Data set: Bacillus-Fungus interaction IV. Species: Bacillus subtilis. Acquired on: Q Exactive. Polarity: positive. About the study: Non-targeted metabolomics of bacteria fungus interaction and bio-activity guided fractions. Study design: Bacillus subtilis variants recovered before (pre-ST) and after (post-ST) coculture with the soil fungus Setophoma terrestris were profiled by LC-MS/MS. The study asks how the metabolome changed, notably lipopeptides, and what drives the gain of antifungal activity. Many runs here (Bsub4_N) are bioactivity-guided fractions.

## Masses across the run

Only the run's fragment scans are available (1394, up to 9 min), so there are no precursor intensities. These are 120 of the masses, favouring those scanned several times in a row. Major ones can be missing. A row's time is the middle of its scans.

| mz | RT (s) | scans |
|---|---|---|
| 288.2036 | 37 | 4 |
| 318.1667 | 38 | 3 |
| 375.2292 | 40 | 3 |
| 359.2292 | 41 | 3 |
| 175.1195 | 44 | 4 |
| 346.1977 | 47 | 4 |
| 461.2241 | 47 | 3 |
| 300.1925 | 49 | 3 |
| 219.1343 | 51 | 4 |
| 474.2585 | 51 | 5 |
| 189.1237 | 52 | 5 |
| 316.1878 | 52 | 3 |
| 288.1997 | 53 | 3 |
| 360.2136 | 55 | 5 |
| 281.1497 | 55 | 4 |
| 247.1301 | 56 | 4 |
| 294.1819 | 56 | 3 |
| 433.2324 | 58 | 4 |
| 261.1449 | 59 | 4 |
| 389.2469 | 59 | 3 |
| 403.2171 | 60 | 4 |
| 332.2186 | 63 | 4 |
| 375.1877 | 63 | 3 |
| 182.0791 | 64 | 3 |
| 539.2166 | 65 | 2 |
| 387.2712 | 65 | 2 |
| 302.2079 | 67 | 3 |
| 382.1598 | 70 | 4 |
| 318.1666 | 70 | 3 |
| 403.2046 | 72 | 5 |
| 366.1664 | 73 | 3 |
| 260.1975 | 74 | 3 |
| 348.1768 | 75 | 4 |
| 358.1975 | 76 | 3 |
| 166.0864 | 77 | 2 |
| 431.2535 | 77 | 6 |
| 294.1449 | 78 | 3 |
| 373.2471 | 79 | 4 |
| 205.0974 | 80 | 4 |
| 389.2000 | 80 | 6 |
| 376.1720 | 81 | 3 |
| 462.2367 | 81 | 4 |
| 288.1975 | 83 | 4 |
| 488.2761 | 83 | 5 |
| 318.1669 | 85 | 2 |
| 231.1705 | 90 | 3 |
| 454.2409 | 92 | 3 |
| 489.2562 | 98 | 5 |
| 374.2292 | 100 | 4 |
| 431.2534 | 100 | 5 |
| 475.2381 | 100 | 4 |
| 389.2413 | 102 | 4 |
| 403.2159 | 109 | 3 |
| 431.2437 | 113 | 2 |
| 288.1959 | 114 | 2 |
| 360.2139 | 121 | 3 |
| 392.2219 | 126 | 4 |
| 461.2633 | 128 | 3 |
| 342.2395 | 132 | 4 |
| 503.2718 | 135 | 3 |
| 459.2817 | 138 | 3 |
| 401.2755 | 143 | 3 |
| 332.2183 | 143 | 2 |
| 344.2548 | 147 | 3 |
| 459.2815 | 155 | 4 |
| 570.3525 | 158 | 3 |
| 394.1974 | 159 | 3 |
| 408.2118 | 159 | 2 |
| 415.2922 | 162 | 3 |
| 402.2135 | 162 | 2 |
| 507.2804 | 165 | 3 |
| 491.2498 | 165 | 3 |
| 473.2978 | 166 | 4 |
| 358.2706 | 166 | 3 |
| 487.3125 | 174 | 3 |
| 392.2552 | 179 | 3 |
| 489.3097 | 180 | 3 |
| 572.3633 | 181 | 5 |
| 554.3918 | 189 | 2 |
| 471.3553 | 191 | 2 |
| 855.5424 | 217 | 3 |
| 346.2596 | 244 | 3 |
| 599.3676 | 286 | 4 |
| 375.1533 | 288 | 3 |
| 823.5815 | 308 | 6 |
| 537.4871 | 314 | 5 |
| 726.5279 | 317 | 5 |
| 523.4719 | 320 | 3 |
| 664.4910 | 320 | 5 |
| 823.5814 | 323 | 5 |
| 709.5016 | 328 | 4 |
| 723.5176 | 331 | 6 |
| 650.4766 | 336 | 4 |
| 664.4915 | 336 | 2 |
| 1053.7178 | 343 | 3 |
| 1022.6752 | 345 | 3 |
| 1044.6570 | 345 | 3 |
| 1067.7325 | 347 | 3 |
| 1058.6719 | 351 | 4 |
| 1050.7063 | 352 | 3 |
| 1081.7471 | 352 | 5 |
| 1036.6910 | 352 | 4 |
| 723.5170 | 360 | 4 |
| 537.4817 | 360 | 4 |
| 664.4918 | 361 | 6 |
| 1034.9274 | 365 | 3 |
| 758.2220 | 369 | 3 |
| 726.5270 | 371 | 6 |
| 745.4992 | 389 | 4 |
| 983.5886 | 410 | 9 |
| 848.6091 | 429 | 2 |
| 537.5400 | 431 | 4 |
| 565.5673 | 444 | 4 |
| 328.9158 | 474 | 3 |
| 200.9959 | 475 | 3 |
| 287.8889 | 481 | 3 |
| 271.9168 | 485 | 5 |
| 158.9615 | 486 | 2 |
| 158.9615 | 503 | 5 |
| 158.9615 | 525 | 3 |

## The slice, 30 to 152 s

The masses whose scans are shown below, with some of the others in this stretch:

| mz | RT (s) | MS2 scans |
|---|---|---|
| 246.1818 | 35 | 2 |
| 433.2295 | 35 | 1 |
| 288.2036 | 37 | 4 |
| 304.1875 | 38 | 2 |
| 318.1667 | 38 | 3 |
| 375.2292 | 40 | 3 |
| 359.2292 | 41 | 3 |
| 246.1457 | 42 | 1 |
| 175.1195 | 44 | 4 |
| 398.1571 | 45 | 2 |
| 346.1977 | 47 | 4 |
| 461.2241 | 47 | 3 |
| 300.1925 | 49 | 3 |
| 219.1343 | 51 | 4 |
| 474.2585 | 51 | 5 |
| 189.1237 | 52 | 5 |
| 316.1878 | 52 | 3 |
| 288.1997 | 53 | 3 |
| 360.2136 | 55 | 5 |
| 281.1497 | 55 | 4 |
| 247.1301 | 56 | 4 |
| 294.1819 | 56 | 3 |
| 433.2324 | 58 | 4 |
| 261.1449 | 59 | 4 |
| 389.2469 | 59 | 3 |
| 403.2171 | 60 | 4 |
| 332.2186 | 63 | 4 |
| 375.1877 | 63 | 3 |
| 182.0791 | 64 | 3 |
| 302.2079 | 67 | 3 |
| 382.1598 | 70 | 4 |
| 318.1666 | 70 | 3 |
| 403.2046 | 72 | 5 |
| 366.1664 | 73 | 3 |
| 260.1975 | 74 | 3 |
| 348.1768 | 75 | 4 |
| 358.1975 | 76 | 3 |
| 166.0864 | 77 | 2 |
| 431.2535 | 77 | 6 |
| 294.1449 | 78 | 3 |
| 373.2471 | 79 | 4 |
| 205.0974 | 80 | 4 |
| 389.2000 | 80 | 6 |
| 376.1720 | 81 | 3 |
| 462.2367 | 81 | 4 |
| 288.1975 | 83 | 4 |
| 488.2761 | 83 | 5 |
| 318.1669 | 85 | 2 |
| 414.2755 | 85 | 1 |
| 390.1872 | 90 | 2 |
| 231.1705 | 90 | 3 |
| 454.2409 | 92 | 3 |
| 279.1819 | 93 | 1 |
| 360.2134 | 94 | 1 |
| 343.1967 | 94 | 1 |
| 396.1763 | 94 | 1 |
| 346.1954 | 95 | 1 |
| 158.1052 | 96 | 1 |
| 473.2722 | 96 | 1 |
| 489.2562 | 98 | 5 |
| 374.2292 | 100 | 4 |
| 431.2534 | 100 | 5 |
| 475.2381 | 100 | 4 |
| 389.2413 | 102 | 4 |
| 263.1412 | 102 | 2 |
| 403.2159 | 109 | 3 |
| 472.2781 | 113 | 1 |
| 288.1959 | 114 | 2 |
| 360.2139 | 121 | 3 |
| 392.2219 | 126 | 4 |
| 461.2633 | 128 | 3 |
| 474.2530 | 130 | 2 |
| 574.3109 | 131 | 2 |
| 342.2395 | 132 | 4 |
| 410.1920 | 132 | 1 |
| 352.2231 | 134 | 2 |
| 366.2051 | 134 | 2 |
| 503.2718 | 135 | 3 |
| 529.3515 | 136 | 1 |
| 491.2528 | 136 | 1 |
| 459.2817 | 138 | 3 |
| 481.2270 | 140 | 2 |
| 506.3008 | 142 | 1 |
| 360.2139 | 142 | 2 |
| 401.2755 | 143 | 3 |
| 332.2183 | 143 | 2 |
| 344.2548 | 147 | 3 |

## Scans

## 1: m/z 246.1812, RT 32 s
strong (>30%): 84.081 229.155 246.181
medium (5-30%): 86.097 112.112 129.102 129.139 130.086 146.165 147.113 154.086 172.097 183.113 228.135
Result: C11H24N3O3+; most likely C11H23N3O3 as [M+H]+. No structure assigned.
Peak assignments: 246.181: C11H24N3O3+ precursor; 229.155: C11H21N2O3+ loss of NH3; 183.113: C9H15N2O2+; 172.097: C8H14NO3+ loss of C3H10N2; 154.086: C8H12NO2+; 147.113: C6H15N2O2+ loss of C5H9NO; 146.165: C7H20N3+; 130.086: C6H12NO2+; 129.139: C7H17N2+; 129.102: C6H13N2O+; 112.112: C7H14N+; 86.097: C5H12N+; 84.081: C5H10N+
Candidates for C11H23N3O3 [M+H]+, with the chance of each: N8-succinylspermidine, NCCCNCCCCNC(=O)CCC(=O)O (0.26); 4-[4-aminobutyl(3-aminopropyl)amino]-4-oxobutanoic acid, NCCCCN(CCCN)C(=O)CCC(=O)O (0.03); something else (0.71)

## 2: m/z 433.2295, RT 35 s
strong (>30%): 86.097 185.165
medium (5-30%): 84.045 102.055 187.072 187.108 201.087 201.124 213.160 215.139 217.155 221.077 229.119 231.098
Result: C18H33N4O8+; most likely C18H32N4O8 as [M+H]+. No structure assigned.
Peak assignments: 231.098: C9H15N2O5+; 229.119: C10H17N2O4+; 221.077: C7H13N2O6+; 217.155: C10H21N2O3+; 215.139: C10H19N2O3+; 213.160: C11H21N2O2+; 201.124: C9H17N2O3+; 201.087: C8H13N2O4+; 187.108: C8H15N2O3+; 187.072: C7H11N2O4+; 185.165: C10H21N2O+; 102.055: C4H8NO2+; 86.097: C5H12N+; 84.045: C4H6NO+

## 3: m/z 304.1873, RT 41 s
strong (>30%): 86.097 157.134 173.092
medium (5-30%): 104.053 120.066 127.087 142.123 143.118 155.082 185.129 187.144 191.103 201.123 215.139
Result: C13H26N3O5+; most likely C13H25N3O5 as [M+H]+. No structure assigned.
Peak assignments: 215.139: C10H19N2O3+ loss of C3H7NO2; 201.123: C9H17N2O3+; 191.103: C7H15N2O4+; 187.144: C9H19N2O2+; 185.129: C9H17N2O2+; 173.092: C7H13N2O3+; 157.134: C8H17N2O+; 155.082: C7H11N2O2+; 143.118: C7H15N2O+; 142.123: C8H16NO+; 127.087: C6H11N2O+; 120.066: C4H10NO3+; 86.097: C5H12N+
Candidates for C13H25N3O5 [M+H]+, with the chance of each: Ile-Ala-Thr, CCC(C)C(N)C(=O)NC(C)C(=O)NC(C(=O)O)C(C)O (0.23); Leu-Ala-Thr, CC(C)CC(N)C(=O)NC(C)C(=O)NC(C(=O)O)C(C)O (0.06); something else (0.71)

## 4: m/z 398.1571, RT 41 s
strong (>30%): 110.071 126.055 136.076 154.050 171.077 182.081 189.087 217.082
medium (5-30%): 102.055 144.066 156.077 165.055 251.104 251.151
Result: C17H24N3O8+; most likely C17H23N3O8 as [M+H]+. No structure assigned.
Peak assignments: 251.151: C14H21NO3+•; 251.104: C12H15N2O4+; 217.082: C8H13N2O5+; 189.087: C7H13N2O4+; 182.081: C9H12NO3+; 171.077: C7H11N2O3+; 165.055: C9H9O3+; 156.077: C6H10N3O2+; 154.050: C7H8NO3+; 144.066: C6H10NO3+; 136.076: C8H10NO+; 126.055: C6H8NO2+; 110.071: C5H8N3+; 102.055: C4H8NO2+
Candidates for C17H23N3O8 [M+H]+, with the chance of each: Ser-Glu-Tyr, NC(CO)C(=O)NC(CCC(=O)O)C(=O)NC(Cc1ccc(O)cc1)C(=O)O (0.49); something else (0.51)

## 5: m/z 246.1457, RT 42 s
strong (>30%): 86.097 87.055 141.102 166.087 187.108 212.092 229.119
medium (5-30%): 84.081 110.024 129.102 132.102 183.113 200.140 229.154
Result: C10H20N3O4+; most likely C10H19N3O4 as [M+H]+. No structure assigned.
Peak assignments: 229.119: C10H17N2O4+ loss of NH3; 200.140: C9H18N3O2+ loss of CH2O2; 187.108: C8H15N2O3+ loss of C2H5NO; 183.113: C9H15N2O2+ loss of CH5NO2; 166.087: C9H12NO2+; 141.102: C7H13N2O+; 132.102: C6H14NO2+; 129.102: C6H13N2O+; 110.024: C5H4NO2+; 87.055: C3H7N2O+; 86.097: C5H12N+; 84.081: C5H10N+
Candidates for C10H19N3O4 [M+H]+, with the chance of each: Asparaginyl-Isoleucine, CCC(C)C(NC(=O)C(N)CC(N)=O)C(=O)O (0.18); Asn-Leu, CC(C)CC(NC(=O)C(N)CC(N)=O)C(=O)O (0.04); something else (0.78)

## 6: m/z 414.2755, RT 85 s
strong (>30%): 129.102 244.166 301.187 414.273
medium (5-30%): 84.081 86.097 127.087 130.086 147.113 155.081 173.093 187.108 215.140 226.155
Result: Fragments with one fitting formula: 147.113 C6H15N2O2+, 130.086 C6H12NO2+, 129.102 C6H13N2O+, 127.087 C6H11N2O+, 86.097 C5H12N+, 84.081 C5H10N+. Commonly read as 86.097 (leucine or isoleucine immonium), 84.081 (lysine or pipecolate immonium), though other structures fit.

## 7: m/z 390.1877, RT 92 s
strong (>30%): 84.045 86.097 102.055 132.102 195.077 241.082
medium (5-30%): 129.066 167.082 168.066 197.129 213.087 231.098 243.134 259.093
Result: Tentatively Glu-Glu-Leu, CC(C)CC(NC(=O)C(CCC(=O)O)NC(=O)C(N)CCC(=O)O)C(=O)O or a related isomer (C16H27N3O8, [M+H]+).
Peak assignments: 259.093: C10H15N2O6+; 243.134: C11H19N2O4+; 241.082: C10H13N2O5+; 231.098: C9H15N2O5+; 213.087: C9H13N2O4+; 197.129: C10H17N2O2+; 195.077: C9H11N2O3+; 168.066: C8H10NO3+; 167.082: C8H11N2O2+; 132.102: C6H14NO2+; 129.066: C5H9N2O2+; 102.055: C4H8NO2+; 86.097: C5H12N+; 84.045: C4H6NO+
Candidates for C16H27N3O8 [M+H]+, with the chance of each: Glu-Glu-Leu, CC(C)CC(NC(=O)C(CCC(=O)O)NC(=O)C(N)CCC(=O)O)C(=O)O (0.34); Glu-Glu-Ile, CCC(C)C(NC(=O)C(CCC(=O)O)NC(=O)C(N)CCC(=O)O)C(=O)O (0.10); something else (0.56)

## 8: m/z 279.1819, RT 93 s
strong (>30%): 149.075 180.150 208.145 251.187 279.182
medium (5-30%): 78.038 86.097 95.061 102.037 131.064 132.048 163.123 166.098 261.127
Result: Best ion formula, uncertain: C14H23N4O2+. Another ion of the same compound would help confirm this.
Peak assignments: 279.182: C14H23N4O2+ precursor; 251.187: C13H23N4O+ loss of CO; 208.145: C11H18N3O+ loss of C3H5NO; 180.150: C10H18N3+ loss of C4H5NO2; 166.098: C8H12N3O+; 163.123: C10H15N2+; 95.061: C5H7N2+; 86.097: C5H12N+

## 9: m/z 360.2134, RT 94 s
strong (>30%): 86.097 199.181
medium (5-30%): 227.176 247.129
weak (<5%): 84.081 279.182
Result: C16H30N3O6+; most likely C16H29N3O6 as [M+H]+. No structure assigned.
Peak assignments: 247.129: C10H19N2O5+; 227.176: C12H23N2O2+; 199.181: C11H23N2O+; 86.097: C5H12N+
Candidates for C16H29N3O6 [M+H]+, with the chance of each: Ile-Ile-Asp, CCC(C)C(N)C(=O)NC(C(=O)NC(CC(=O)O)C(=O)O)C(C)CC (0.11); Ile-Leu-Asp, CCC(C)C(N)C(=O)NC(CC(C)C)C(=O)NC(CC(=O)O)C(=O)O (0.09); Leu-Ile-Asp, CCC(C)C(NC(=O)C(N)CC(C)C)C(=O)NC(CC(=O)O)C(=O)O (0.08); Leu-Leu-Asp, CC(C)CC(N)C(=O)NC(CC(C)C)C(=O)NC(CC(=O)O)C(=O)O (0.06); something else (0.66)

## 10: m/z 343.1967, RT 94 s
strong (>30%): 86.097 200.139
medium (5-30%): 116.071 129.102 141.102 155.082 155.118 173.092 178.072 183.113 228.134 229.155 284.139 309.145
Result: C15H27N4O5+; most likely C15H26N4O5 as [M+H]+. No structure assigned. This scan alone may not settle the call.
Peak assignments: 229.155: C11H21N2O3+; 228.134: C10H18N3O3+; 200.139: C9H18N3O2+; 183.113: C9H15N2O2+; 173.092: C7H13N2O3+; 155.118: C8H15N2O+; 155.082: C7H11N2O2+; 141.102: C7H13N2O+; 129.102: C6H13N2O+; 116.071: C5H10NO2+; 86.097: C5H12N+
Candidates for C15H26N4O5 [M+H]+, with the chance of each: Asn-Ile-Pro, CCC(C)C(NC(=O)C(N)CC(N)=O)C(=O)N1CCCC1C(=O)O (0.08); Asn-Leu-Pro, CC(C)CC(NC(=O)C(N)CC(N)=O)C(=O)N1CCCC1C(=O)O (0.06); something else (0.86)

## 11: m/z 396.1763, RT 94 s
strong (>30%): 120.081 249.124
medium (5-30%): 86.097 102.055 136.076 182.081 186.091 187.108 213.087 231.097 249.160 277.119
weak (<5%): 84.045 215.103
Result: Tentatively Phe-Glu-Thr, CC(O)C(NC(=O)C(CCC(=O)O)NC(=O)C(N)Cc1ccccc1)C(=O)O or a related isomer (C18H25N3O7, [M+H]+).
Peak assignments: 277.119: C14H17N2O4+; 249.160: C14H21N2O2+; 249.124: C13H17N2O3+; 231.097: C9H15N2O5+; 215.103: C9H15N2O4+; 213.087: C9H13N2O4+; 187.108: C8H15N2O3+; 186.091: C12H12NO+; 182.081: C9H12NO3+; 136.076: C8H10NO+; 120.081: C8H10N+; 102.055: C4H8NO2+; 86.097: C5H12N+; 84.045: C4H6NO+
Candidates for C18H25N3O7 [M+H]+, with the chance of each: Phe-Glu-Thr, CC(O)C(NC(=O)C(CCC(=O)O)NC(=O)C(N)Cc1ccccc1)C(=O)O (0.40); Glu-Phe-Thr, CC(O)C(NC(=O)C(Cc1ccccc1)NC(=O)C(N)CCC(=O)O)C(=O)O (0.20); something else (0.40)

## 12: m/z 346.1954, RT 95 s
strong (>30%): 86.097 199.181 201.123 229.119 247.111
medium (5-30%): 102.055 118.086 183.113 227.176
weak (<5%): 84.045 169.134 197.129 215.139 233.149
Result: Fragments with one fitting formula: 118.086 C5H12NO2+, 102.055 C4H8NO2+, 86.097 C5H12N+. Commonly read as 86.097 (leucine or isoleucine immonium), though other structures fit.

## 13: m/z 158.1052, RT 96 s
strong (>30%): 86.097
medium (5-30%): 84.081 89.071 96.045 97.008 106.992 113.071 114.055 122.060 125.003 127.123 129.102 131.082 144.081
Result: Fragments with one fitting formula: 131.082 C5H11N2O2+, 129.102 C6H13N2O+, 114.055 C5H8NO2+, 113.071 C5H9N2O+, 89.071 C3H9N2O+, 86.097 C5H12N+, 84.081 C5H10N+. Commonly read as 86.097 (leucine or isoleucine immonium), 84.081 (lysine or pipecolate immonium), though other structures fit.

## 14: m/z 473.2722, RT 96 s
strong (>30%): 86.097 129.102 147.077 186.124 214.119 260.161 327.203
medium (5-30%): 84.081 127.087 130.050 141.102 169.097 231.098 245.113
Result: C20H37N6O7+; most likely C20H36N6O7 as [M+H]+. No structure assigned. Another ion of the same compound would help confirm this.
Peak assignments: 327.203: C15H27N4O4+; 260.161: C11H22N3O4+; 245.113: C10H17N2O5+; 214.119: C9H16N3O3+; 186.124: C8H16N3O2+; 169.097: C8H13N2O2+; 147.077: C5H11N2O3+; 141.102: C7H13N2O+; 130.050: C5H8NO3+; 129.102: C6H13N2O+; 127.087: C6H11N2O+; 86.097: C5H12N+; 84.081: C5H10N+

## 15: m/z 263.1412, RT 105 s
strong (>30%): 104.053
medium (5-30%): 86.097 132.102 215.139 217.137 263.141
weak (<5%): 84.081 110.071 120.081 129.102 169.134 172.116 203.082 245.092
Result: C11H22N2O3S, [M+H]+: Met-Leu or an isomer (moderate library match). CSCCC(N)C(=O)NC(CC(C)C)C(=O)O.
Peak assignments: 263.141: C11H23N2O3S+ precursor; 217.137: C10H21N2OS+ loss of CH2O2; 215.139: C10H19N2O3+ loss of CH4S; 172.116: C9H18NS+ loss of C2H5NO3; 169.134: C9H17N2O+ loss of C2H6O2S; 132.102: C6H14NO2+; 120.081: C8H10N+; 104.053: C4H10NS+; 86.097: C5H12N+

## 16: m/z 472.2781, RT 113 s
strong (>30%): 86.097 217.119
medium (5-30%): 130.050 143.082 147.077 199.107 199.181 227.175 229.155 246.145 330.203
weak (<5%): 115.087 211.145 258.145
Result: Fragments with one fitting formula: 147.077 C5H11N2O3+, 143.082 C6H11N2O2+, 130.050 C5H8NO3+, 86.097 C5H12N+. Commonly read as 86.097 (leucine or isoleucine immonium), though other structures fit.

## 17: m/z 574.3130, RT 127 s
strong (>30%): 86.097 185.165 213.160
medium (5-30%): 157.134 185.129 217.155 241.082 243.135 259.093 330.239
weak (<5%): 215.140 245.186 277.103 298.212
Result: Fragments with one fitting formula: 157.134 C8H17N2O+, 86.097 C5H12N+. Commonly read as 86.097 (leucine or isoleucine immonium), though other structures fit. Tentative formulas, best first: C30H44N3O8+ 0.25.

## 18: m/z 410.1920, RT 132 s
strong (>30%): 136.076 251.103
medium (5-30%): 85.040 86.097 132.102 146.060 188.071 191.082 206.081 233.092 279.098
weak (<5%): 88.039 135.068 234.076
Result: C19H28N3O7+; most likely C19H27N3O7 as [M+H]+. No structure assigned.
Peak assignments: 279.098: C13H15N2O5+; 251.103: C12H15N2O4+; 233.092: C12H13N2O3+; 206.081: C11H12NO3+; 191.082: C10H11N2O2+; 188.071: C11H10NO2+; 146.060: C9H8NO+; 136.076: C8H10NO+; 132.102: C6H14NO2+; 86.097: C5H12N+; 85.040: C3H5N2O+
Candidates for C19H27N3O7 [M+H]+, with the chance of each: Asp-Tyr-Leu, CC(C)CC(NC(=O)C(Cc1ccc(O)cc1)NC(=O)C(N)CC(=O)O)C(=O)O (0.27); Asp-Tyr-Ile, CCC(C)C(NC(=O)C(Cc1ccc(O)cc1)NC(=O)C(N)CC(=O)O)C(=O)O (0.17); something else (0.56)

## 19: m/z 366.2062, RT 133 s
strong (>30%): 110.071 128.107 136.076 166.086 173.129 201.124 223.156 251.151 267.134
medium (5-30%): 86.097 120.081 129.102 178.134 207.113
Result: Fragments with one fitting formula: 173.129 C8H17N2O2+, 136.076 C8H10NO+, 129.102 C6H13N2O+, 128.107 C7H14NO+, 120.081 C8H10N+, 110.071 C5H8N3+, 86.097 C5H12N+. Commonly read as 136.076 (tyrosine immonium), 120.081 (phenylalanine immonium), 110.071 (histidine immonium), though other structures fit.

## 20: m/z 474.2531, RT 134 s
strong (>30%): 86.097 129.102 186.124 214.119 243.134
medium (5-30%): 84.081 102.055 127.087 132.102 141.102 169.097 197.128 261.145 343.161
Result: Fragments with one fitting formula: 169.097 C8H13N2O2+, 141.102 C7H13N2O+, 132.102 C6H14NO2+, 129.102 C6H13N2O+, 127.087 C6H11N2O+, 102.055 C4H8NO2+, 86.097 C5H12N+, 84.081 C5H10N+. Commonly read as 86.097 (leucine or isoleucine immonium), 84.081 (lysine or pipecolate immonium), though other structures fit.

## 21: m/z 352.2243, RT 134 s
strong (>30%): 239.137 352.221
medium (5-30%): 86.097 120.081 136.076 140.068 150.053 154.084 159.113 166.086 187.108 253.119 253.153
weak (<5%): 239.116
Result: Fragments with one fitting formula: 159.113 C7H15N2O2+, 136.076 C8H10NO+, 120.081 C8H10N+, 86.097 C5H12N+. Commonly read as 136.076 (tyrosine immonium), 120.081 (phenylalanine immonium), though other structures fit.

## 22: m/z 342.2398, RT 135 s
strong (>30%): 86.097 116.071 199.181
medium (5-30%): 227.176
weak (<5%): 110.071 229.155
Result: Tentatively Ile-Ile-Pro, CCC(C)C(N)C(=O)NC(C(=O)N1CCCC1C(=O)O)C(C)CC or a related isomer (C17H31N3O4, [M+H]+).
Peak assignments: 229.155: C11H21N2O3+; 227.176: C12H23N2O2+; 199.181: C11H23N2O+; 116.071: C5H10NO2+; 86.097: C5H12N+
Candidates for C17H31N3O4 [M+H]+, with the chance of each: Ile-Ile-Pro, CCC(C)C(N)C(=O)NC(C(=O)N1CCCC1C(=O)O)C(C)CC (0.25); Ile-Leu-Pro, CCC(C)C(N)C(=O)NC(CC(C)C)C(=O)N1CCCC1C(=O)O (0.08); Leu-Ile-Pro, CCC(C)C(NC(=O)C(N)CC(C)C)C(=O)N1CCCC1C(=O)O (0.05); Leu-Leu-Pro, CC(C)CC(N)C(=O)NC(CC(C)C)C(=O)N1CCCC1C(=O)O (0.05); something else (0.57)

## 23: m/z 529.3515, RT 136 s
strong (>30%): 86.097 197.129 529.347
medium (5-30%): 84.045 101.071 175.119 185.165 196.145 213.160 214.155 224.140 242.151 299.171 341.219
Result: Fragments with one fitting formula: 101.071 C4H9N2O+, 86.097 C5H12N+, 84.045 C4H6NO+. Commonly read as 86.097 (leucine or isoleucine immonium), 84.045 (glutamate or glutamine fragment), though other structures fit.

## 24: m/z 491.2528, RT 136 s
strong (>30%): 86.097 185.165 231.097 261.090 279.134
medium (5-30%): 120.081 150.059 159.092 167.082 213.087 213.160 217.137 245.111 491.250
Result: Fragments with one fitting formula: 167.082 C8H11N2O2+, 159.092 C10H11N2+, 120.081 C8H10N+, 86.097 C5H12N+. Commonly read as 159.092 (tryptophan immonium), 120.081 (phenylalanine immonium), 86.097 (leucine or isoleucine immonium), though other structures fit.

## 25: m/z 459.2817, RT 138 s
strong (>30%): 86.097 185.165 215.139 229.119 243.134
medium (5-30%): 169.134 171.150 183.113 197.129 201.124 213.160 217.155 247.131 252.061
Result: C21H39N4O7+; most likely C21H38N4O7 as [M+H]+. No structure assigned.
Peak assignments: 252.061: C10H10N3O5+; 247.131: C13H17N3O2+•; 243.134: C11H19N2O4+; 229.119: C10H17N2O4+; 217.155: C10H21N2O3+; 215.139: C10H19N2O3+; 213.160: C11H21N2O2+; 201.124: C9H17N2O3+; 197.129: C10H17N2O2+; 185.165: C10H21N2O+; 183.113: C9H15N2O2+; 171.150: C9H19N2O+; 169.134: C9H17N2O+; 86.097: C5H12N+

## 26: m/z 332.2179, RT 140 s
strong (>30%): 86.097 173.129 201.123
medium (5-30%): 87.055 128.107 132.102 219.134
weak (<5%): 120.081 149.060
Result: C15H30N3O5+; most likely C15H29N3O5 as [M+H]+. No structure assigned.
Peak assignments: 219.134: C9H19N2O4+; 201.123: C9H17N2O3+; 173.129: C8H17N2O2+; 149.060: C9H9O2+; 132.102: C6H14NO2+; 128.107: C7H14NO+; 87.055: C3H7N2O+; 86.097: C5H12N+
Candidates for C15H29N3O5 [M+H]+, with the chance of each: Ile-Ser-Ile, CCC(C)C(N)C(=O)NC(CO)C(=O)NC(C(=O)O)C(C)CC (0.11); Leu-Ser-Leu, CC(C)CC(N)C(=O)NC(CO)C(=O)NC(CC(C)C)C(=O)O (0.06); Ile-Ser-Leu, CCC(C)C(N)C(=O)NC(CO)C(=O)NC(CC(C)C)C(=O)O (0.04); Leu-Ser-Ile, CCC(C)C(NC(=O)C(CO)NC(=O)C(N)CC(C)C)C(=O)O (0.04); something else (0.75)

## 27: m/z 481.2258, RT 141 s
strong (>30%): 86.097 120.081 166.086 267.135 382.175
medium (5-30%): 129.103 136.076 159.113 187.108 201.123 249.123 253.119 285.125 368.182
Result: Fragments with one fitting formula: 159.113 C7H15N2O2+, 136.076 C8H10NO+, 129.103 C6H13N2O+, 120.081 C8H10N+, 86.097 C5H12N+. Commonly read as 136.076 (tyrosine immonium), 120.081 (phenylalanine immonium), 86.097 (leucine or isoleucine immonium), though other structures fit.

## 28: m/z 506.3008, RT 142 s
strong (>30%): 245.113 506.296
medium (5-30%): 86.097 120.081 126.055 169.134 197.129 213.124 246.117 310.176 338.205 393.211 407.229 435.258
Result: Fragments with one fitting formula: 169.134 C9H17N2O+, 126.055 C6H8NO2+, 120.081 C8H10N+, 86.097 C5H12N+. Commonly read as 120.081 (phenylalanine immonium), 86.097 (leucine or isoleucine immonium), though other structures fit.

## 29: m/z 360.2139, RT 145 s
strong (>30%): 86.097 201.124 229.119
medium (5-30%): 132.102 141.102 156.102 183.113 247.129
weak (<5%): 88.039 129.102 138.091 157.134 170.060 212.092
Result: C16H30N3O6+; most likely C16H29N3O6 as [M+H]+. No structure assigned.
Peak assignments: 247.129: C10H19N2O5+; 229.119: C10H17N2O4+; 201.124: C9H17N2O3+; 183.113: C9H15N2O2+; 156.102: C8H14NO2+; 141.102: C7H13N2O+; 132.102: C6H14NO2+; 86.097: C5H12N+
Candidates for C16H29N3O6 [M+H]+, with the chance of each: Ile-Asp-Ile, CCC(C)C(N)C(=O)NC(CC(=O)O)C(=O)NC(C(=O)O)C(C)CC (0.13); Leu-Asp-Ile, CCC(C)C(NC(=O)C(CC(=O)O)NC(=O)C(N)CC(C)C)C(=O)O (0.08); Ile-Asp-Leu, CCC(C)C(N)C(=O)NC(CC(=O)O)C(=O)NC(CC(C)C)C(=O)O (0.06); Leu-Asp-Leu, CC(C)CC(N)C(=O)NC(CC(=O)O)C(=O)NC(CC(C)C)C(=O)O (0.06); something else (0.67)

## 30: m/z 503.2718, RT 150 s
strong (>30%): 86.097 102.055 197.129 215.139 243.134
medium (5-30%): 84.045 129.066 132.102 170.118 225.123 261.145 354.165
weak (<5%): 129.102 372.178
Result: Tentatively CC(C)CC(N)C(=O)NC(CCC(=O)O)C(=O)NC(CCC(=O)O)C(=O)NC(CC(C)C)C(=O)O or a related isomer (C22H38N4O9, [M+H]+).
Peak assignments: 372.178: C16H26N3O7+; 354.165: C16H24N3O6+; 261.145: C11H21N2O5+; 243.134: C11H19N2O4+; 225.123: C11H17N2O3+; 215.139: C10H19N2O3+; 197.129: C10H17N2O2+; 170.118: C9H16NO2+; 132.102: C6H14NO2+; 129.102: C6H13N2O+; 129.066: C5H9N2O2+; 102.055: C4H8NO2+; 86.097: C5H12N+; 84.045: C4H6NO+
Candidates for C22H38N4O9 [M+H]+, with the chance of each: CC(C)CC(N)C(=O)NC(CCC(=O)O)C(=O)NC(CCC(=O)O)C(=O)NC(CC(C)C)C(=O)O (0.34); something else (0.66)

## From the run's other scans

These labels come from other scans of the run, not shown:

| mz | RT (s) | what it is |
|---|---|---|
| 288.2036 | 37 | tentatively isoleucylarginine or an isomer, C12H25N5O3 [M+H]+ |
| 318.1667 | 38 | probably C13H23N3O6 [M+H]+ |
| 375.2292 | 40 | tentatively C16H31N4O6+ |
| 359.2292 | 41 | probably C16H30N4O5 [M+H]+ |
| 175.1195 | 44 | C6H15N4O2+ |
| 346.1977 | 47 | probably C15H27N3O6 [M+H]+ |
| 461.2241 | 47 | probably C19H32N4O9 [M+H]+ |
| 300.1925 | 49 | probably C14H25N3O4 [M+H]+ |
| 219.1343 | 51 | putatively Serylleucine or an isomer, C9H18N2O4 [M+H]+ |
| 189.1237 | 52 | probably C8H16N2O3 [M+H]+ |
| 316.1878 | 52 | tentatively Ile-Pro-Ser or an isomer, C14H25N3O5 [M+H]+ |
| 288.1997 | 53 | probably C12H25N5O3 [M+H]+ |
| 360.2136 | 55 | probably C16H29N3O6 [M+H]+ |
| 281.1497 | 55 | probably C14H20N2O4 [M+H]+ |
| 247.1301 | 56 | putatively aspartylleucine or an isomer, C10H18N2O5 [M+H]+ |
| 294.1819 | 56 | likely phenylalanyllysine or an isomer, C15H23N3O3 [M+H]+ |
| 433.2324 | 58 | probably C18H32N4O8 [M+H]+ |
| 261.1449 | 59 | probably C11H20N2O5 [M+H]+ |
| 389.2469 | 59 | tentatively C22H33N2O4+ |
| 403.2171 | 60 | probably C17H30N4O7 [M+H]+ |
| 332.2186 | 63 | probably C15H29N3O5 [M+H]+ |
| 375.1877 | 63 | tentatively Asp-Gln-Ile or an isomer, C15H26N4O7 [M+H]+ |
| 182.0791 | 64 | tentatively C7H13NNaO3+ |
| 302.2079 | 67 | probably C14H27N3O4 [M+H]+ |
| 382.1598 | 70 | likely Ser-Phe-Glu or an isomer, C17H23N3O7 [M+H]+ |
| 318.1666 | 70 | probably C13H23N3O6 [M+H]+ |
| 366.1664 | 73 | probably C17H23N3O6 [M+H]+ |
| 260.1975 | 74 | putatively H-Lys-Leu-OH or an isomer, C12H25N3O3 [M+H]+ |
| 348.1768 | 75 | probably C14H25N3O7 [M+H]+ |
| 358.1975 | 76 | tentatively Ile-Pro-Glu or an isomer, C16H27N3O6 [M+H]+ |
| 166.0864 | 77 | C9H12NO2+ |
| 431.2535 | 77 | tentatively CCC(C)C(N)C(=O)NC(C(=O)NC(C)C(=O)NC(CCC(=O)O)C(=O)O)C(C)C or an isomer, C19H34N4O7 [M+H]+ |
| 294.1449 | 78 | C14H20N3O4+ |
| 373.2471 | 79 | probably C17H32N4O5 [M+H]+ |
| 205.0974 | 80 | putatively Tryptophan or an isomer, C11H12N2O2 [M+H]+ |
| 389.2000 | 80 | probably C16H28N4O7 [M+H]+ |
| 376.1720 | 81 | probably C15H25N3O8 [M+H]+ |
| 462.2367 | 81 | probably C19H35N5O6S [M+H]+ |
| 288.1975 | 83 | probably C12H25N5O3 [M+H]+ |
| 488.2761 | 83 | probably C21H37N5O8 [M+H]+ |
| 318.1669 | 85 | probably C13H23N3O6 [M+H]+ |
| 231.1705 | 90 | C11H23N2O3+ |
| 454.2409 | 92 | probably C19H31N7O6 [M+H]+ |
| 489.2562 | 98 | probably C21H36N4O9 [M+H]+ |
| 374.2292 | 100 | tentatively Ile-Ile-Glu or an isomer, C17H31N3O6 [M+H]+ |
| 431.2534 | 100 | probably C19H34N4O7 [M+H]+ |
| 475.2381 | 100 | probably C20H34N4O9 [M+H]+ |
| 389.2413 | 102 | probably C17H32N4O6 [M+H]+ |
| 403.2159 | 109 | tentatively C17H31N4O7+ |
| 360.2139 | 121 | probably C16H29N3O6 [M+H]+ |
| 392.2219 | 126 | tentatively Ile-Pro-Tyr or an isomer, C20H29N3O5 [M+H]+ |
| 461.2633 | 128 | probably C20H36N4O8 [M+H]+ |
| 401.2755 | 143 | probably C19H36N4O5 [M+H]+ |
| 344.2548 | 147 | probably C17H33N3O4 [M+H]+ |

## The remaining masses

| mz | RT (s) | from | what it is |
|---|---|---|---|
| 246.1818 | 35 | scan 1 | probably C11H23N3O3 [M+H]+ |
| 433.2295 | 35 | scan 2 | probably C18H32N4O8 [M+H]+ |
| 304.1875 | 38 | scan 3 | probably C13H25N3O5 [M+H]+ |
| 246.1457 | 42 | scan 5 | probably C10H19N3O4 [M+H]+ |
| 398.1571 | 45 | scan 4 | probably C17H23N3O8 [M+H]+ |
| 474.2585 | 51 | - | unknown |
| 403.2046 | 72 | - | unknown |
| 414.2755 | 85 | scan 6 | unknown |
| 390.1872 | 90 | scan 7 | tentatively Glu-Glu-Leu or an isomer, C16H27N3O8 [M+H]+ |
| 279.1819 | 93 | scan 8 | tentatively C14H23N4O2+ |
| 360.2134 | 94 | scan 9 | probably C16H29N3O6 [M+H]+ |
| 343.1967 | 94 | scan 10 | probably C15H26N4O5 [M+H]+ |
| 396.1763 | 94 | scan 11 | tentatively Phe-Glu-Thr or an isomer, C18H25N3O7 [M+H]+ |
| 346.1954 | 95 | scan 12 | unknown |
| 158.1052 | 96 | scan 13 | unknown |
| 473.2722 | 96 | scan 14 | probably C20H36N6O7 [M+H]+ |
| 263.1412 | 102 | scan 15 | tentatively Met-Leu or an isomer, C11H22N2O3S [M+H]+ |
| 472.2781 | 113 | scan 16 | unknown |
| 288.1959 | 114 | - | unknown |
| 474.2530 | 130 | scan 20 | unknown |
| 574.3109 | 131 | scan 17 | unknown |
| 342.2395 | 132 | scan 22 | tentatively Ile-Ile-Pro or an isomer, C17H31N3O4 [M+H]+ |
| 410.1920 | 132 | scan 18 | probably C19H27N3O7 [M+H]+ |
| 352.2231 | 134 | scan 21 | unknown |
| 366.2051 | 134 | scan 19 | unknown |
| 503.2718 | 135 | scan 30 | tentatively CC(C)CC(N)C(=O)NC(CCC(=O)O)C(=O)NC(CCC(=O)O)C(=O)NC(CC(C)C)C(=O)O or an isomer, C22H38N4O9 [M+H]+ |
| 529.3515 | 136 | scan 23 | unknown |
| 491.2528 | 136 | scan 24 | unknown |
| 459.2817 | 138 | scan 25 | probably C21H38N4O7 [M+H]+ |
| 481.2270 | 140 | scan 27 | unknown |
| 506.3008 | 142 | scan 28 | unknown |
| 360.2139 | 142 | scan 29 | probably C16H29N3O6 [M+H]+ |
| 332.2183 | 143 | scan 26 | probably C15H29N3O5 [M+H]+ |